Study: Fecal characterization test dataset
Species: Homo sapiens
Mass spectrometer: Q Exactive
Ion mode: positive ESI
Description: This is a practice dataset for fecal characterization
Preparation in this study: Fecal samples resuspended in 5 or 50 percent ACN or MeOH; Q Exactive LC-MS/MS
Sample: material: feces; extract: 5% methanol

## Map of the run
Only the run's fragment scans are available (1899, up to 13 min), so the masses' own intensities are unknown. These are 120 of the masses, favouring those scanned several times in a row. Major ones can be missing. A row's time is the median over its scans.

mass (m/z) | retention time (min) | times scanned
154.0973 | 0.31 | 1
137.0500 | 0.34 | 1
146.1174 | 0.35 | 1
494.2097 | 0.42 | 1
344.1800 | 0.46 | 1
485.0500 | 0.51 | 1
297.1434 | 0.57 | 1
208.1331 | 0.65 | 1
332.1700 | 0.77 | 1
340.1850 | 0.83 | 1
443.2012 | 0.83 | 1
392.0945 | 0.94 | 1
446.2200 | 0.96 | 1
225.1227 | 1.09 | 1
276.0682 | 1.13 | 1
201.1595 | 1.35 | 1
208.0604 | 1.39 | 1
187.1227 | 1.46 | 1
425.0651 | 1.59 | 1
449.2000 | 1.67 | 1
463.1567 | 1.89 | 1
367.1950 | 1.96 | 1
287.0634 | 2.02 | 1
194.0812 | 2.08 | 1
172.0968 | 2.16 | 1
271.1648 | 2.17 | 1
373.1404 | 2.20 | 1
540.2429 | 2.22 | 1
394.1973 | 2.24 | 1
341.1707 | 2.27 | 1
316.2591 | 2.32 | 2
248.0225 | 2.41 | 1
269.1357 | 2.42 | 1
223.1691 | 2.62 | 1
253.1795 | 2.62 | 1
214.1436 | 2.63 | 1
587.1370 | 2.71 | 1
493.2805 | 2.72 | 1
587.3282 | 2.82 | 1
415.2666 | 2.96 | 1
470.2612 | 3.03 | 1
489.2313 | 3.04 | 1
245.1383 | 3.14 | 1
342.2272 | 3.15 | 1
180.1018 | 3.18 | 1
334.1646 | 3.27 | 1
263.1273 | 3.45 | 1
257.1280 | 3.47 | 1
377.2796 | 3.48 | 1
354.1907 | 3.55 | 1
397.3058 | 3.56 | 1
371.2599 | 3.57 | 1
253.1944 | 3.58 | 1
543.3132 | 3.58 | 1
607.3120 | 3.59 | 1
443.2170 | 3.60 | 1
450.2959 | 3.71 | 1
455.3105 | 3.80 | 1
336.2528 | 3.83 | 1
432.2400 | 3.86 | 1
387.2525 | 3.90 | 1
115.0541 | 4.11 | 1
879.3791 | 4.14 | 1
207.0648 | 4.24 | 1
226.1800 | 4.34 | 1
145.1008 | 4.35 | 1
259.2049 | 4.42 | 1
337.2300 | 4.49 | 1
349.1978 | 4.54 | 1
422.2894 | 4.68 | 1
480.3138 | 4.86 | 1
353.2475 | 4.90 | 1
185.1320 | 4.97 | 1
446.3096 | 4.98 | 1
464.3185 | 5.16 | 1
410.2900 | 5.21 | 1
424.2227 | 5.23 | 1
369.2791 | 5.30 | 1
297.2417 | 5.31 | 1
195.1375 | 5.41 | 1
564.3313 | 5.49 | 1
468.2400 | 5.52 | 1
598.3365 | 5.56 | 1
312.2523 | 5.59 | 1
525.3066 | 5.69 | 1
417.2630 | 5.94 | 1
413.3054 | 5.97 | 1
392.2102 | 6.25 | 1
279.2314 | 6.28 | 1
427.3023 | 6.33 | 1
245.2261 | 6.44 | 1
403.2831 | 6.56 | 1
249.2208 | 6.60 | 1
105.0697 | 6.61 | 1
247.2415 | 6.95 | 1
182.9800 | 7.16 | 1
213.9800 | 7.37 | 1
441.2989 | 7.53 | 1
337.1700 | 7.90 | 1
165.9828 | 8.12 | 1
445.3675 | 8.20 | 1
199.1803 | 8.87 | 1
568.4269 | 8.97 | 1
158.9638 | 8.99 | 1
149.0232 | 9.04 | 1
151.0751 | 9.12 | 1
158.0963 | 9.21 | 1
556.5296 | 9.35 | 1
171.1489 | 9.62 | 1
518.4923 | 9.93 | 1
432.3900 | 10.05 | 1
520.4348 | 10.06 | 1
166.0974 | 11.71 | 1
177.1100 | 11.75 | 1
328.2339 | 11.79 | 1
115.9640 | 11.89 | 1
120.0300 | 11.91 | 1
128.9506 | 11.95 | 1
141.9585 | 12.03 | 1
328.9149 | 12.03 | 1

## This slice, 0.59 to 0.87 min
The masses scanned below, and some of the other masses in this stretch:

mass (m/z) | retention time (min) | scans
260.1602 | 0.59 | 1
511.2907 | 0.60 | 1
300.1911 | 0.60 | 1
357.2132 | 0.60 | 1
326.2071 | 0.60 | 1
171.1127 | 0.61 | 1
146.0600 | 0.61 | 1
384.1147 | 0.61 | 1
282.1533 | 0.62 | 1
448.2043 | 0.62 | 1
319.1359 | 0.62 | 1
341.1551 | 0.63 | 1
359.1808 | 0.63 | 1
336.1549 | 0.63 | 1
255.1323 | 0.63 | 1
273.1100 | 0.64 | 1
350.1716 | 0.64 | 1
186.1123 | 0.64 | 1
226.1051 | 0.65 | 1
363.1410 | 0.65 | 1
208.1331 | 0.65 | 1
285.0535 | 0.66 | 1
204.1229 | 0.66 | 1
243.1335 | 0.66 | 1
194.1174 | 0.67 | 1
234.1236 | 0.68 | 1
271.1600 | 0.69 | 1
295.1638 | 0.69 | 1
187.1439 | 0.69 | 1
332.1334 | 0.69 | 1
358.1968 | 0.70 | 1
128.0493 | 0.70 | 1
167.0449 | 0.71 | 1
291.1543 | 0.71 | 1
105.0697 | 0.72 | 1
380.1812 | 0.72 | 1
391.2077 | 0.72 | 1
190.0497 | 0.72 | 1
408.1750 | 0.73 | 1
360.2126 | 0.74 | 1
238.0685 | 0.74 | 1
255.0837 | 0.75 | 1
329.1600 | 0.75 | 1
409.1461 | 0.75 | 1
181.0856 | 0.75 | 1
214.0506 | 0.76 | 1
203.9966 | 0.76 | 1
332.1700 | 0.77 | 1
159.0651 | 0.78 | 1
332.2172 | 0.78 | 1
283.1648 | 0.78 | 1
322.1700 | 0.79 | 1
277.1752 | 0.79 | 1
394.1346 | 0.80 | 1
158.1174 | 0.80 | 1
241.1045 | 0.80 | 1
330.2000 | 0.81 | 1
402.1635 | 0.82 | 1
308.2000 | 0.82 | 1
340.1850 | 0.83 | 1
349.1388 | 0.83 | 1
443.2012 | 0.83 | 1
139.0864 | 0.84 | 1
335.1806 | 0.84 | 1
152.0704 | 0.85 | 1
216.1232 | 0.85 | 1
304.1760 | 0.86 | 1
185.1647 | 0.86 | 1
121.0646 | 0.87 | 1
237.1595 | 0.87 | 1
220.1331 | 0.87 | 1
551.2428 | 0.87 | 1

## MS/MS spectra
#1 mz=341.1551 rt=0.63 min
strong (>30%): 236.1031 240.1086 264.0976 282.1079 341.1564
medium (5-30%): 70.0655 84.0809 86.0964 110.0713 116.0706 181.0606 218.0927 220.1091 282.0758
Fragments with one fitting formula: 116.0706 C5H10NO2+, 110.0713 C5H8N3+, 86.0964 C5H12N+, 84.0809 C5H10N+, 70.0655 C4H8N+.

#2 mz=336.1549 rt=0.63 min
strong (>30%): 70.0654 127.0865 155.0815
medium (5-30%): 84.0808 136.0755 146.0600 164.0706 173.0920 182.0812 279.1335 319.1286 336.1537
Likely Gly-Pro-Tyr, NCC(=O)N1CCCC1C(=O)NC(Cc1ccc(O)cc1)C(=O)O or a close isomer (C16H21N3O5, [M+H]+). Estimated probability 0.73.
Peaks:
  m/z 70.0654 C4H8N+
  m/z 84.0808 C5H10N+
  m/z 127.0865 C6H11N2O+
  m/z 136.0755 C8H10NO+
  m/z 146.0600 C9H8NO+ (loss of C7H14N2O4)
  m/z 155.0815 C7H11N2O2+ (loss of C9H11NO3)
  m/z 164.0706 C9H10NO2+ (loss of C7H12N2O3)
  m/z 173.0920 C7H13N2O3+ (loss of C9H9NO2)
  m/z 182.0812 C9H12NO3+ (loss of C7H10N2O2)
  m/z 279.1335 C14H19N2O4+ (loss of C2H3NO)
  m/z 319.1286 C16H19N2O5+ (loss of NH3)
  m/z 336.1537 precursor

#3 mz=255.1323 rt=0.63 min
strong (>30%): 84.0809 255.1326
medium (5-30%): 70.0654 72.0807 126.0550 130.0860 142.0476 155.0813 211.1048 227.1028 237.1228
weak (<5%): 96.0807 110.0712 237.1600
Mass differences fit H2O to 237.1228. Fragments with one fitting formula: 155.0813 C7H11N2O2+, 130.0860 C6H12NO2+, 126.0550 C6H8NO2+, 110.0712 C5H8N3+, 96.0807 C6H10N+, 84.0809 C5H10N+, 72.0807 C4H10N+, 70.0654 C4H8N+.

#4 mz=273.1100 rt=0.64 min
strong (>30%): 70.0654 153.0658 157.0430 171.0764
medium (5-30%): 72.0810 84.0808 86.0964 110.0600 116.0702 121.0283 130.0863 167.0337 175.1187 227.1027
Fragments with one fitting formula: 171.0764 C7H11N2O3+, 153.0658 C7H9N2O2+, 130.0863 C6H12NO2+, 116.0702 C5H10NO2+, 110.0600 C6H8NO+, 86.0964 C5H12N+, 84.0808 C5H10N+, 72.0810 C4H10N+, 70.0654 C4H8N+.

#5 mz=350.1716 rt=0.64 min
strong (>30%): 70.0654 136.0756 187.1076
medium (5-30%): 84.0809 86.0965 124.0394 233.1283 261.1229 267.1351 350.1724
[M+H]+ of C17H23N3O5; a weak lead is Tyr-Pro-Ala, CC(NC(=O)C1CCCN1C(=O)C(N)Cc1ccc(O)cc1)C(=O)O or something close to it. Estimated probability 0.63.
Peaks:
  m/z 70.0654 C4H8N+
  m/z 84.0809 C5H10N+
  m/z 86.0965 C5H12N+
  m/z 124.0394 C6H6NO2+
  m/z 136.0756 C8H10NO+
  m/z 187.1076 C8H15N2O3+ (loss of C9H9NO2)
  m/z 233.1283 C13H17N2O2+ (loss of C4H7NO3)
  m/z 261.1229 C14H17N2O3+ (loss of C3H7NO2)
  m/z 350.1724 precursor

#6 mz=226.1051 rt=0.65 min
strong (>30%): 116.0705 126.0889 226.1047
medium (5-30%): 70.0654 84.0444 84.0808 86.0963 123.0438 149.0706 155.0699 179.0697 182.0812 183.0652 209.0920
Ion formula probably C9H17NNaO4+. Estimated probability 0.54.
Ranked candidates for C9H17NO4 [M+Na]+:
  0.20 4-(5-hydroxypentylamino)-4-oxobutanoic acid, O=C(O)CCC(=O)NCCCCCO
  0.80 none of these
Peaks:
  m/z 70.0654 C4H8N+ (loss of C5H9NaO4)
  m/z 84.0444 C4H6NO+ (loss of C5H11NaO3)
  m/z 84.0808 C5H10N+ (loss of C4H7NaO4)
  m/z 86.0963 C5H12N+ (loss of C4H5NaO4)
  m/z 116.0705 C5H10NO2+ (loss of C4H7NaO2)
  m/z 123.0438 C7H7O2+
  m/z 126.0889 C5H13NNaO+ (loss of C4H4O3)
  m/z 155.0699 C8H11O3+
  m/z 226.1047 precursor

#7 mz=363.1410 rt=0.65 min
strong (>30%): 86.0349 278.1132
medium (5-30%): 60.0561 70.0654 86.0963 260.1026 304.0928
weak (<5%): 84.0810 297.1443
Fragments with one fitting formula: 86.0963 C5H12N+, 70.0654 C4H8N+.

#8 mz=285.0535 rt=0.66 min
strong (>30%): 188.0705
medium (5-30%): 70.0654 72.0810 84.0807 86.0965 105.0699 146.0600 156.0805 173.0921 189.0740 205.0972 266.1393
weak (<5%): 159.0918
[M+H]+ of C11H12N2O5S, probably 3-(1H-indol-3-yl)-2-(sulfoamino)propanoic acid, O=C(O)C(Cc1c[nH]c2ccccc12)NS(=O)(=O)O. Estimated probability 0.72.
Ranked candidates for C11H12N2O5S [M+H]+:
  0.72 3-(1H-indol-3-yl)-2-(sulfoamino)propanoic acid, O=C(O)C(Cc1c[nH]c2ccccc12)NS(=O)(=O)O
  0.28 none of these
Peaks:
  m/z 70.0654 C4H8N+
  m/z 84.0807 C5H10N+
  m/z 105.0699 C8H9+ (loss of C3H4N2O5S)
  m/z 146.0600 C9H8NO+ (loss of C2H5NO4S)
  m/z 156.0805 C11H10N+ (loss of H3NO5S)
  m/z 159.0918 C10H11N2+ tryptophan immonium
  m/z 188.0705 C11H10NO2+ (*C(Cc1c[nH]c2ccccc12)C(=O)O)
  m/z 205.0972 C11H13N2O2+ (*NC(Cc1c[nH]c2ccccc12)C(=O)O)

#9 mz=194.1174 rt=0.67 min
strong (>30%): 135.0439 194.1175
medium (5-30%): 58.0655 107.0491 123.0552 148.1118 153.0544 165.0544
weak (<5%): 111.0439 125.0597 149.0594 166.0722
[M]+ of C11H16NO2; a weak lead is (4-carboxyphenyl)methyl-trimethylazanium, C[N+](C)(C)Cc1ccc(C(=O)O)cc1 or something close to it. Estimated probability 0.51.
Ranked candidates for C11H16NO2 [M]+:
  0.33 (4-carboxyphenyl)methyl-trimethylazanium, C[N+](C)(C)Cc1ccc(C(=O)O)cc1
  0.06 (3-carboxyphenyl)methyl-trimethylazanium, C[N+](C)(C)Cc1cccc(C(=O)O)c1
  0.61 none of these
Peaks:
  m/z 58.0655 C3H8N+ (loss of C8H8O2)
  m/z 107.0491 C7H7O+ (loss of C4H9NO)
  m/z 111.0439 C6H7O2+ (loss of C5H9N)
  m/z 125.0597 C7H9O2+ (loss of C4H7N)
  m/z 135.0439 C8H7O2+ (loss of C3H9N)
  m/z 148.1118 C10H14N+ (loss of CH2O2)
  m/z 149.0594 C9H9O2+ (loss of C2H7N)
  m/z 194.1175 precursor

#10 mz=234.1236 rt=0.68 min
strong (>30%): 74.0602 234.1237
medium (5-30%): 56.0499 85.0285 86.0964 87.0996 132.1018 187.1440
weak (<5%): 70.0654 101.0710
Ion formula probably C12H16N3O2+. The call may need more than this one scan. Estimated probability 0.66.
Peaks:
  m/z 56.0499 C3H6N+ (loss of C9H10N2O2)
  m/z 70.0654 C4H8N+ (loss of C8H8N2O2)
  m/z 74.0602 C3H8NO+ (loss of C9H8N2O)
  m/z 85.0285 C4H5O2+ (loss of C8H11N3)
  m/z 86.0964 C5H12N+ (loss of C7H4N2O2)
  m/z 101.0710 C4H9N2O+ (loss of C8H7NO)
  m/z 234.1237 precursor

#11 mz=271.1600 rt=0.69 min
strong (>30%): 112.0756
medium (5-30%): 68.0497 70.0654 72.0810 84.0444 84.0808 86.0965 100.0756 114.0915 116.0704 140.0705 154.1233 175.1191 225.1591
Fragments with one fitting formula: 114.0915 C6H12NO+, 112.0756 C6H10NO+, 100.0756 C5H10NO+, 86.0965 C5H12N+, 84.0808 C5H10N+, 84.0444 C4H6NO+, 72.0810 C4H10N+, 70.0654 C4H8N+, 68.0497 C4H6N+.

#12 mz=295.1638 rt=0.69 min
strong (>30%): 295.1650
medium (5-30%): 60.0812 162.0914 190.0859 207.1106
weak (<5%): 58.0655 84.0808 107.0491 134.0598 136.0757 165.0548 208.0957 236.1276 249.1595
Likely formula C15H23N2O4 ([M]+, ion C15H23N2O4+). Estimated probability 0.90.
Ranked candidates for C15H23N2O4 [M]+:
  0.22 CC(C(=O)NC(Cc1ccc(O)cc1)C(=O)O)[N+](C)(C)C (in silico)
  0.78 none of these
Peaks:
  m/z 58.0655 C3H8N+
  m/z 60.0812 C3H10N+
  m/z 84.0808 C5H10N+
  m/z 107.0491 C7H7O+ (loss of C8H16N2O3)
  m/z 134.0598 C8H8NO+ (loss of C7H15NO3)
  m/z 136.0757 C8H10NO+ (loss of C7H13NO3)
  m/z 162.0914 C10H12NO+ (loss of C5H11NO3)
  m/z 165.0548 C9H9O3+ (loss of C6H14N2O)
  m/z 190.0859 C11H12NO2+ (loss of C4H11NO2)
  m/z 236.1276 C13H18NO3+ (loss of C2H5NO)
  m/z 249.1595 C14H21N2O2+ (loss of CH2O2)
  m/z 295.1650 precursor

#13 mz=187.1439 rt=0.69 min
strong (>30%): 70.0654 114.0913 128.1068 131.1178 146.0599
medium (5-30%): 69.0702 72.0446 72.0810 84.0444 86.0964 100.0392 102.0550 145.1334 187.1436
Likely formula C9H18N2O2 ([M+H]+, ion C9H19N2O2+). Estimated probability 0.88.
Ranked candidates for C9H18N2O2 [M+H]+:
  0.15 N-(4-acetamidobutyl)propanamide, CCC(=O)NCCCCNC(C)=O (in silico)
  0.05 N-(5-acetamidopentyl)acetamide, CC(=O)NCCCCCNC(C)=O
  0.80 none of these
Peaks:
  m/z 69.0702 C5H9+ (loss of C4H10N2O2)
  m/z 70.0654 C4H8N+ (loss of C5H11NO2)
  m/z 72.0446 C3H6NO+ (loss of C6H13NO)
  m/z 72.0810 C4H10N+ (loss of C5H9NO2)
  m/z 84.0444 C4H6NO+ (loss of C5H13NO)
  m/z 86.0964 C5H12N+ (loss of C4H7NO2)
  m/z 100.0392 C4H6NO2+ (loss of C5H13N)
  m/z 102.0550 C4H8NO2+ (loss of C5H11N)
  m/z 114.0913 C6H12NO+ (loss of C3H7NO)
  m/z 128.1068 C7H14NO+ (loss of C2H5NO)
  m/z 131.1178 C6H15N2O+ (loss of C3H4O)
  m/z 145.1334 C7H17N2O+ (loss of C2H2O)
  m/z 187.1436 precursor

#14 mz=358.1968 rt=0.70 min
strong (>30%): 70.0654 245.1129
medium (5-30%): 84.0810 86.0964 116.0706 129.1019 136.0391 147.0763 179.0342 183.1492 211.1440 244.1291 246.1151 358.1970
[M+H]+ of C16H27N3O6; a weak lead is Ile-Pro-Glu, CCC(C)C(N)C(=O)N1CCCC1C(=O)NC(CCC(=O)O)C(=O)O or something close to it. Estimated probability 0.52.
Ranked candidates for C16H27N3O6 [M+H]+:
  0.13 Ile-Pro-Glu, CCC(C)C(N)C(=O)N1CCCC1C(=O)NC(CCC(=O)O)C(=O)O
  0.10 Leu-Pro-Glu, CC(C)CC(N)C(=O)N1CCCC1C(=O)NC(CCC(=O)O)C(=O)O
  0.77 none of these
Peaks:
  m/z 70.0654 C4H8N+
  m/z 84.0810 C5H10N+
  m/z 86.0964 C5H12N+
  m/z 116.0706 C5H10NO2+
  m/z 129.1019 C6H13N2O+
  m/z 136.0391 C7H6NO2+
  m/z 147.0763 C5H11N2O3+
  m/z 179.0342 C9H7O4+
  m/z 183.1492 C10H19N2O+ (loss of C6H9NO5)
  m/z 211.1440 C11H19N2O2+ (loss of C5H9NO4)
  m/z 244.1291 C10H18N3O4+ (loss of C6H10O2)
  m/z 245.1129 C10H17N2O5+ (loss of C6H11NO)
  m/z 358.1970 precursor

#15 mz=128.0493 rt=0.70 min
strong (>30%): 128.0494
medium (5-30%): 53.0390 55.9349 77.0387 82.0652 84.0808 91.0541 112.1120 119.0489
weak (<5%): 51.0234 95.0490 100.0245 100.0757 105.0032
The ion is C9H6N+. Another ion of the same compound would help confirm this.

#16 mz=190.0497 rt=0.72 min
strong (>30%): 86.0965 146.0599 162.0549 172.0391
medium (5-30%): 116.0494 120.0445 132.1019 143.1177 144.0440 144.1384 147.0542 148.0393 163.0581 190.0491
Likely formula C10H7NO3 ([M+H]+, ion C10H8NO3+). Estimated probability 0.73.
Peaks:
  m/z 116.0494 C8H6N+ (loss of C2H2O3)
  m/z 120.0445 C7H6NO+ (loss of C3H2O2)
  m/z 144.0440 C9H6NO+ (loss of CH2O2)
  m/z 146.0599 C9H8NO+ (loss of CO2)
  m/z 148.0393 C8H6NO2+ (loss of C2H2O)
  m/z 162.0549 C9H8NO2+ (loss of CO)
  m/z 172.0391 C10H6NO2+ (loss of H2O)
  m/z 190.0491 precursor

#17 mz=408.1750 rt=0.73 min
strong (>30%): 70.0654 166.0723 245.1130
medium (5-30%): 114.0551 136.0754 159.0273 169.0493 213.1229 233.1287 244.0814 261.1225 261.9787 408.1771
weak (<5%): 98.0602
[M+H]+ of C19H25N3O7; a weak lead is Tyr-Pro-Glu, NC(Cc1ccc(O)cc1)C(=O)N1CCCC1C(=O)NC(CCC(=O)O)C(=O)O or something close to it. Estimated probability 0.50.
Ranked candidates for C19H25N3O7 [M+H]+:
  0.27 Tyr-Pro-Glu, NC(Cc1ccc(O)cc1)C(=O)N1CCCC1C(=O)NC(CCC(=O)O)C(=O)O
  0.73 none of these
Peaks:
  m/z 70.0654 C4H8N+
  m/z 98.0602 C5H8NO+
  m/z 114.0551 C5H8NO2+
  m/z 136.0754 C8H10NO+
  m/z 169.0493 C8H9O4+
  m/z 213.1229 C10H17N2O3+ (loss of C9H9NO4)
  m/z 233.1287 C13H17N2O2+ (loss of C6H9NO5)
  m/z 244.0814 C10H14NO6+ (loss of C9H12N2O)
  m/z 245.1130 C10H17N2O5+ (loss of C9H9NO2)
  m/z 261.1225 C14H17N2O3+ (loss of C5H9NO4)
  m/z 408.1771 precursor

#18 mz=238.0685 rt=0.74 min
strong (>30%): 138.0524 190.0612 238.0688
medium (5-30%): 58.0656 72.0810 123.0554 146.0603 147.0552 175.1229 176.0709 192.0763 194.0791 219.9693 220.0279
The ion is C9H13NNaO5+. Another ion of the same compound would help confirm this.

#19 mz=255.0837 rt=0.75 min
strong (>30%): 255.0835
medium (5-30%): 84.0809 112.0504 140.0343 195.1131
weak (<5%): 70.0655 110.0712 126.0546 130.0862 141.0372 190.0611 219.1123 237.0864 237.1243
Fragments with one fitting formula: 126.0546 C6H8NO2+, 112.0504 C4H6N3O+, 110.0712 C5H8N3+, 84.0809 C5H10N+, 70.0655 C4H8N+.

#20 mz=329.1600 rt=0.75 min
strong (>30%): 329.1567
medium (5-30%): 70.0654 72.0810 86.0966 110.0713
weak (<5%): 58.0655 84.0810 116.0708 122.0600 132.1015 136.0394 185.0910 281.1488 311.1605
Candidate ion formulas, none certain: C17H21N4O3+ 0.40. Fragments with one fitting formula: 132.1015 C6H14NO2+, 122.0600 C7H8NO+, 116.0708 C5H10NO2+, 110.0713 C5H8N3+, 86.0966 C5H12N+, 84.0810 C5H10N+, 72.0810 C4H10N+, 70.0654 C4H8N+, 58.0655 C3H8N+.

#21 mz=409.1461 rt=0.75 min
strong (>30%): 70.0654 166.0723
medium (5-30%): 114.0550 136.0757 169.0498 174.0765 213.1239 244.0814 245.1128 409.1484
Candidate ion formulas, none certain: C16H21N6O7+ 0.36. Fragments with one fitting formula: 169.0498 C8H9O4+, 166.0723 C6H8N5O+, 136.0757 C8H10NO+, 114.0550 C5H8NO2+, 70.0654 C4H8N+.

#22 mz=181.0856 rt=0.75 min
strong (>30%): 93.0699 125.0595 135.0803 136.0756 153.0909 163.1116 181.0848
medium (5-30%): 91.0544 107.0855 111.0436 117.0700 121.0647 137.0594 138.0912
Mass differences fit CO to 153.0909, CH2O2 to 135.0803, C2H4O2 to 121.0647, CH2O2 + H2O to 117.0700. Fragments with one fitting formula: 136.0756 C8H10NO+, 135.0803 C9H11O+, 125.0595 C7H9O2+, 121.0647 C8H9O+, 117.0700 C9H9+, 111.0436 C6H7O2+, 107.0855 C8H11+, 93.0699 C7H9+, 91.0544 C7H7+.

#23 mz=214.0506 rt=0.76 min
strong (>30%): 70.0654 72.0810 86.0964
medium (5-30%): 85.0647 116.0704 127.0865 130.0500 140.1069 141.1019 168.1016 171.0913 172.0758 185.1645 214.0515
[M+Na]+ of C7H13NO3S; best candidate, uncertain: N-acetyl-dl-methionine, CSCCC(NC(C)=O)C(=O)O. The call may need more than this one scan. Estimated probability 0.50.
Ranked candidates for C7H13NO3S [M+Na]+:
  0.50 N-acetyl-dl-methionine, CSCCC(NC(C)=O)C(=O)O
  0.50 none of these
Peaks:
  m/z 70.0654 C4H8N+ (loss of C3H5NaO3S)
  m/z 72.0810 C4H10N+ (loss of C3H3NaO3S)
  m/z 85.0647 C5H9O+ (loss of C2H4NNaO2S)
  m/z 86.0964 C5H12N+ (loss of C2HNaO3S)
  m/z 116.0704 C5H10NO2+ (loss of C2H3NaOS)
  m/z 130.0500 C5H8NO3+ (loss of C2H5NaS)
  m/z 214.0515 precursor

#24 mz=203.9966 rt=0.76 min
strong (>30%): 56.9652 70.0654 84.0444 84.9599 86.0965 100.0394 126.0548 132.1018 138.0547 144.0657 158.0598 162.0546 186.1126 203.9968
Fragments with one fitting formula: 100.0394 C4H6NO2+, 84.0444 C4H6NO+.

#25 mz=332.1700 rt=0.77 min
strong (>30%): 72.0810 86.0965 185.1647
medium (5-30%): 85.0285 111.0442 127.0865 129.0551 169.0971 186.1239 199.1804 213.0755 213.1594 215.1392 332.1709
Ion formula probably C15H26NO7+. The call may need more than this one scan. Estimated probability 0.75.
Peaks:
  m/z 72.0810 C4H10N+
  m/z 85.0285 C4H5O2+
  m/z 86.0965 C5H12N+
  m/z 111.0442 C6H7O2+
  m/z 129.0551 C6H9O3+
  m/z 213.0755 C10H13O5+ (loss of C5H13NO2)
  m/z 332.1709 precursor

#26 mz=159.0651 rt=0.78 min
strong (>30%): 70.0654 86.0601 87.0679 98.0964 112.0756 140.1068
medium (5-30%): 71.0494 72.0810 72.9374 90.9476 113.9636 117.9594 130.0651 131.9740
Fragments with one fitting formula: 86.0601 C4H8NO+, 71.0494 C4H7O+.

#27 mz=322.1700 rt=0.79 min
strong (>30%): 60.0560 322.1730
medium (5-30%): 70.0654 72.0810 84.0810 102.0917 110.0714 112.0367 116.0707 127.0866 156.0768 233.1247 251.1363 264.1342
Fragments with one fitting formula: 127.0866 C6H11N2O+, 116.0707 C5H10NO2+, 110.0714 C5H8N3+, 102.0917 C5H12NO+, 84.0810 C5H10N+, 72.0810 C4H10N+, 70.0654 C4H8N+.

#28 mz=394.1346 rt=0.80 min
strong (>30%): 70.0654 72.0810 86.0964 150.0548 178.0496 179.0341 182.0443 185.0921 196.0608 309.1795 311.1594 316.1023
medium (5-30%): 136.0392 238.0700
Fragments with one fitting formula: 86.0964 C5H12N+, 72.0810 C4H10N+, 70.0654 C4H8N+.

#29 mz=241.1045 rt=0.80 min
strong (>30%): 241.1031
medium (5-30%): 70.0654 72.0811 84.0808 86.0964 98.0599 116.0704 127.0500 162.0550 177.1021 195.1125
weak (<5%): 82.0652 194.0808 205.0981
Fragments with one fitting formula: 116.0704 C5H10NO2+, 98.0599 C5H8NO+, 86.0964 C5H12N+, 84.0808 C5H10N+, 82.0652 C5H8N+, 72.0811 C4H10N+, 70.0654 C4H8N+.

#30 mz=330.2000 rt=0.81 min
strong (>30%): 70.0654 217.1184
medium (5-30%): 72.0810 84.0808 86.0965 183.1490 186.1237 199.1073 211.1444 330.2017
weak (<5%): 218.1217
[M+H]+ of C15H27N3O5; a weak lead is Ile-Pro-Thr, CCC(C)C(N)C(=O)N1CCCC1C(=O)NC(C(=O)O)C(C)O or something close to it. Estimated probability 0.61.
Peaks:
  m/z 70.0654 C4H8N+
  m/z 72.0810 C4H10N+
  m/z 84.0808 C5H10N+
  m/z 86.0965 C5H12N+
  m/z 183.1490 C10H19N2O+ (loss of C5H9NO4)
  m/z 186.1237 C8H16N3O2+ (loss of C7H12O3)
  m/z 199.1073 C9H15N2O3+ (loss of C6H13NO2)
  m/z 211.1444 C11H19N2O2+ (loss of C4H9NO3)
  m/z 217.1184 C9H17N2O4+ (loss of C6H11NO)
  m/z 330.2017 precursor

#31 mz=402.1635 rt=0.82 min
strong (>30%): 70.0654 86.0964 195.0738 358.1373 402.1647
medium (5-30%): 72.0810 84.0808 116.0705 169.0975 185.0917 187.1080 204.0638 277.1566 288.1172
Likely formula C18H25N3O6 ([M+Na]+, ion C18H25N3NaO6+). Another ion of the same compound would help confirm this. Estimated probability 0.77.
Peaks:
  m/z 70.0654 C4H8N+
  m/z 72.0810 C4H10N+
  m/z 84.0808 C5H10N+
  m/z 86.0964 C5H12N+
  m/z 116.0705 C5H10NO2+
  m/z 169.0975 C8H13N2O2+
  m/z 185.0917 C8H13N2O3+
  m/z 187.1080 C8H15N2O3+
  m/z 195.0738 C7H12N2NaO3+
  m/z 204.0638 C9H11NNaO3+ (loss of C9H14N2O3)
  m/z 288.1172 C9H19N3NaO6+ (loss of C9H6)
  m/z 358.1373 C16H21N3NaO5+ (loss of C2H4O)
  m/z 402.1647 precursor

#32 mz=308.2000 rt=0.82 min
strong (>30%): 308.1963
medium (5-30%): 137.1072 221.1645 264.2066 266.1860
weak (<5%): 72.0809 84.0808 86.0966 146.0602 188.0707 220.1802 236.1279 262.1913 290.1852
Fragments with one fitting formula: 86.0966 C5H12N+, 84.0808 C5H10N+, 72.0809 C4H10N+.

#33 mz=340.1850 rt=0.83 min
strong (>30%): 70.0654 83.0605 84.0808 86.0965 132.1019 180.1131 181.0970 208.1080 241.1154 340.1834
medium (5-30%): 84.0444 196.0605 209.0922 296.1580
Fragments with one fitting formula: 132.1019 C6H14NO2+, 86.0965 C5H12N+, 84.0808 C5H10N+, 84.0444 C4H6NO+, 83.0605 C4H7N2+, 70.0654 C4H8N+.

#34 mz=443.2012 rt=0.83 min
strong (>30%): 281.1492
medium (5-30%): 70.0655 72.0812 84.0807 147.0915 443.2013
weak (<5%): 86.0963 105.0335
Ion formula probably C20H31N2O9+. Estimated probability 0.68.
Peaks:
  m/z 70.0655 C4H8N+
  m/z 72.0812 C4H10N+
  m/z 84.0807 C5H10N+
  m/z 86.0963 C5H12N+
  m/z 105.0335 C7H5O+
  m/z 147.0915 C9H11N2+
  m/z 281.1492 C14H21N2O4+ (loss of C6H10O5)
  m/z 443.2013 precursor

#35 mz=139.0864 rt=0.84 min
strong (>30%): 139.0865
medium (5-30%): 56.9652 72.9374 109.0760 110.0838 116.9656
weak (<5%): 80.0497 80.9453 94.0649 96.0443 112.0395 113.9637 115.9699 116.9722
Ion formula probably C7H11N2O+. The call may need more than this one scan.

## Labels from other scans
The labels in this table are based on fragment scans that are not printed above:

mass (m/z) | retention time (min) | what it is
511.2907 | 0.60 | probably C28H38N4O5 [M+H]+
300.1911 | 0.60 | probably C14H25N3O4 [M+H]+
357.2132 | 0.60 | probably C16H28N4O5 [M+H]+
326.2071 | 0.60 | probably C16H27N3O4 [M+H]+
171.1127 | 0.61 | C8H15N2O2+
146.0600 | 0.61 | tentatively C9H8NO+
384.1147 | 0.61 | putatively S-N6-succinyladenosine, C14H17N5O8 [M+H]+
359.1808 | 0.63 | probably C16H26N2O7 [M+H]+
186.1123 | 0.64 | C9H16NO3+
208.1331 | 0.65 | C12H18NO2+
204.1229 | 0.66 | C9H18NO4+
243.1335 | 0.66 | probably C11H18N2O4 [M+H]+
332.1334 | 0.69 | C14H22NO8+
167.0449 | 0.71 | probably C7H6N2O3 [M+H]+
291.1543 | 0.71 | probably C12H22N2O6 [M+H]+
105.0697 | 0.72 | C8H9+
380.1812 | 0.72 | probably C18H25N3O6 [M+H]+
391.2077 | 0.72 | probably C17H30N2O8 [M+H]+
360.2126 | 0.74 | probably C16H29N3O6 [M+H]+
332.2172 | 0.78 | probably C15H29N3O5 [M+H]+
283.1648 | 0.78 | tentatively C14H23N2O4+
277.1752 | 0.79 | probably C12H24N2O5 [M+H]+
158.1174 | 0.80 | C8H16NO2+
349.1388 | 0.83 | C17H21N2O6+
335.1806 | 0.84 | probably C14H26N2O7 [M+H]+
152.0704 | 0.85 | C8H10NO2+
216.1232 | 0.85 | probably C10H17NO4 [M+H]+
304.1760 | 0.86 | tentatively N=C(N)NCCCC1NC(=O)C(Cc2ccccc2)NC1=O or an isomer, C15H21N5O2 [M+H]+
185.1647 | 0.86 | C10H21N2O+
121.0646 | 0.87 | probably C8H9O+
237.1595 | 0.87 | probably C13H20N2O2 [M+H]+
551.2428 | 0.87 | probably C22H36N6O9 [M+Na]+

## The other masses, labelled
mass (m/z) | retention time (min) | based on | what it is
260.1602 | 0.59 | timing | probably [M+NH4]+ of the molecule that gives 243.1335 (C11H18N2O4)
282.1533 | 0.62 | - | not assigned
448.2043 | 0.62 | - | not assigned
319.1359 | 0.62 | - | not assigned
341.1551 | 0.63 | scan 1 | not assigned
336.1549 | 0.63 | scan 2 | likely Gly-Pro-Tyr or an isomer, C16H21N3O5 [M+H]+
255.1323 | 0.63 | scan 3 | not assigned
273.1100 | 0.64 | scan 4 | not assigned
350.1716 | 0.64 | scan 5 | tentatively Tyr-Pro-Ala or an isomer, C17H23N3O5 [M+H]+
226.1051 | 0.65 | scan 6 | tentatively C9H17NNaO4+
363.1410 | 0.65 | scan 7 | not assigned
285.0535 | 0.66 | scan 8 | likely 3-(1H-indol-3-yl)-2-(sulfoamino)propanoic acid, C11H12N2O5S [M+H]+
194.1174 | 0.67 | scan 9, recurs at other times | tentatively (4-carboxyphenyl)methyl-trimethylazanium or an isomer, C11H16NO2 [M]+, usually a lab contaminant (perhaps background, or a peak's tail)
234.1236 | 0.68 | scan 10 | tentatively C12H16N3O2+
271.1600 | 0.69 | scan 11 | not assigned
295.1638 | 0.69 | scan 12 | probably C15H23N2O4 [M]+
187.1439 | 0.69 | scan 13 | probably C9H18N2O2 [M+H]+
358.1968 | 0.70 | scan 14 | tentatively Ile-Pro-Glu or an isomer, C16H27N3O6 [M+H]+
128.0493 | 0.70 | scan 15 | probably C9H6N+
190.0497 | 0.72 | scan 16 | probably C10H7NO3 [M+H]+
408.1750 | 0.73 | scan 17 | tentatively Tyr-Pro-Glu or an isomer, C19H25N3O7 [M+H]+
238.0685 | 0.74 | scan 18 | probably C9H13NNaO5+
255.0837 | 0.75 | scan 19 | not assigned
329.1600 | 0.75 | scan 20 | not assigned
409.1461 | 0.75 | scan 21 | not assigned
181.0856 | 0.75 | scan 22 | not assigned
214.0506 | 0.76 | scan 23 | tentatively N-acetyl-dl-methionine, C7H13NO3S [M+Na]+
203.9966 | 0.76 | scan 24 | not assigned
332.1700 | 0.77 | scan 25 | tentatively C15H26NO7+
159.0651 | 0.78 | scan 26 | not assigned
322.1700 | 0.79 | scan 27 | not assigned
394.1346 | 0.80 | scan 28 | not assigned
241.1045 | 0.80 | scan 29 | not assigned
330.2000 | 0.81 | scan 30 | tentatively Ile-Pro-Thr or an isomer, C15H27N3O5 [M+H]+
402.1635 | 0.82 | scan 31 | probably C18H25N3O6 [M+Na]+
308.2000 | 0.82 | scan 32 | not assigned
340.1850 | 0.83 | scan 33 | not assigned
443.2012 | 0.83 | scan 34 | tentatively C20H31N2O9+
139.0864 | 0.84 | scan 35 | tentatively C7H11N2O+
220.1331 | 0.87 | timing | probably [M+H-NH3]+ of the molecule that gives 237.1595 (C13H20N2O2)

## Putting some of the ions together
- At 0.66 min, 2 masses probably come from one molecule, C11H18N2O4: 243.1335 [M+H]+ and 260.1602 [M+NH4]+.
- At 0.87 min, 2 masses probably come from one molecule, C13H20N2O2: 237.1595 [M+H]+ and 220.1331 [M+H-NH3]+.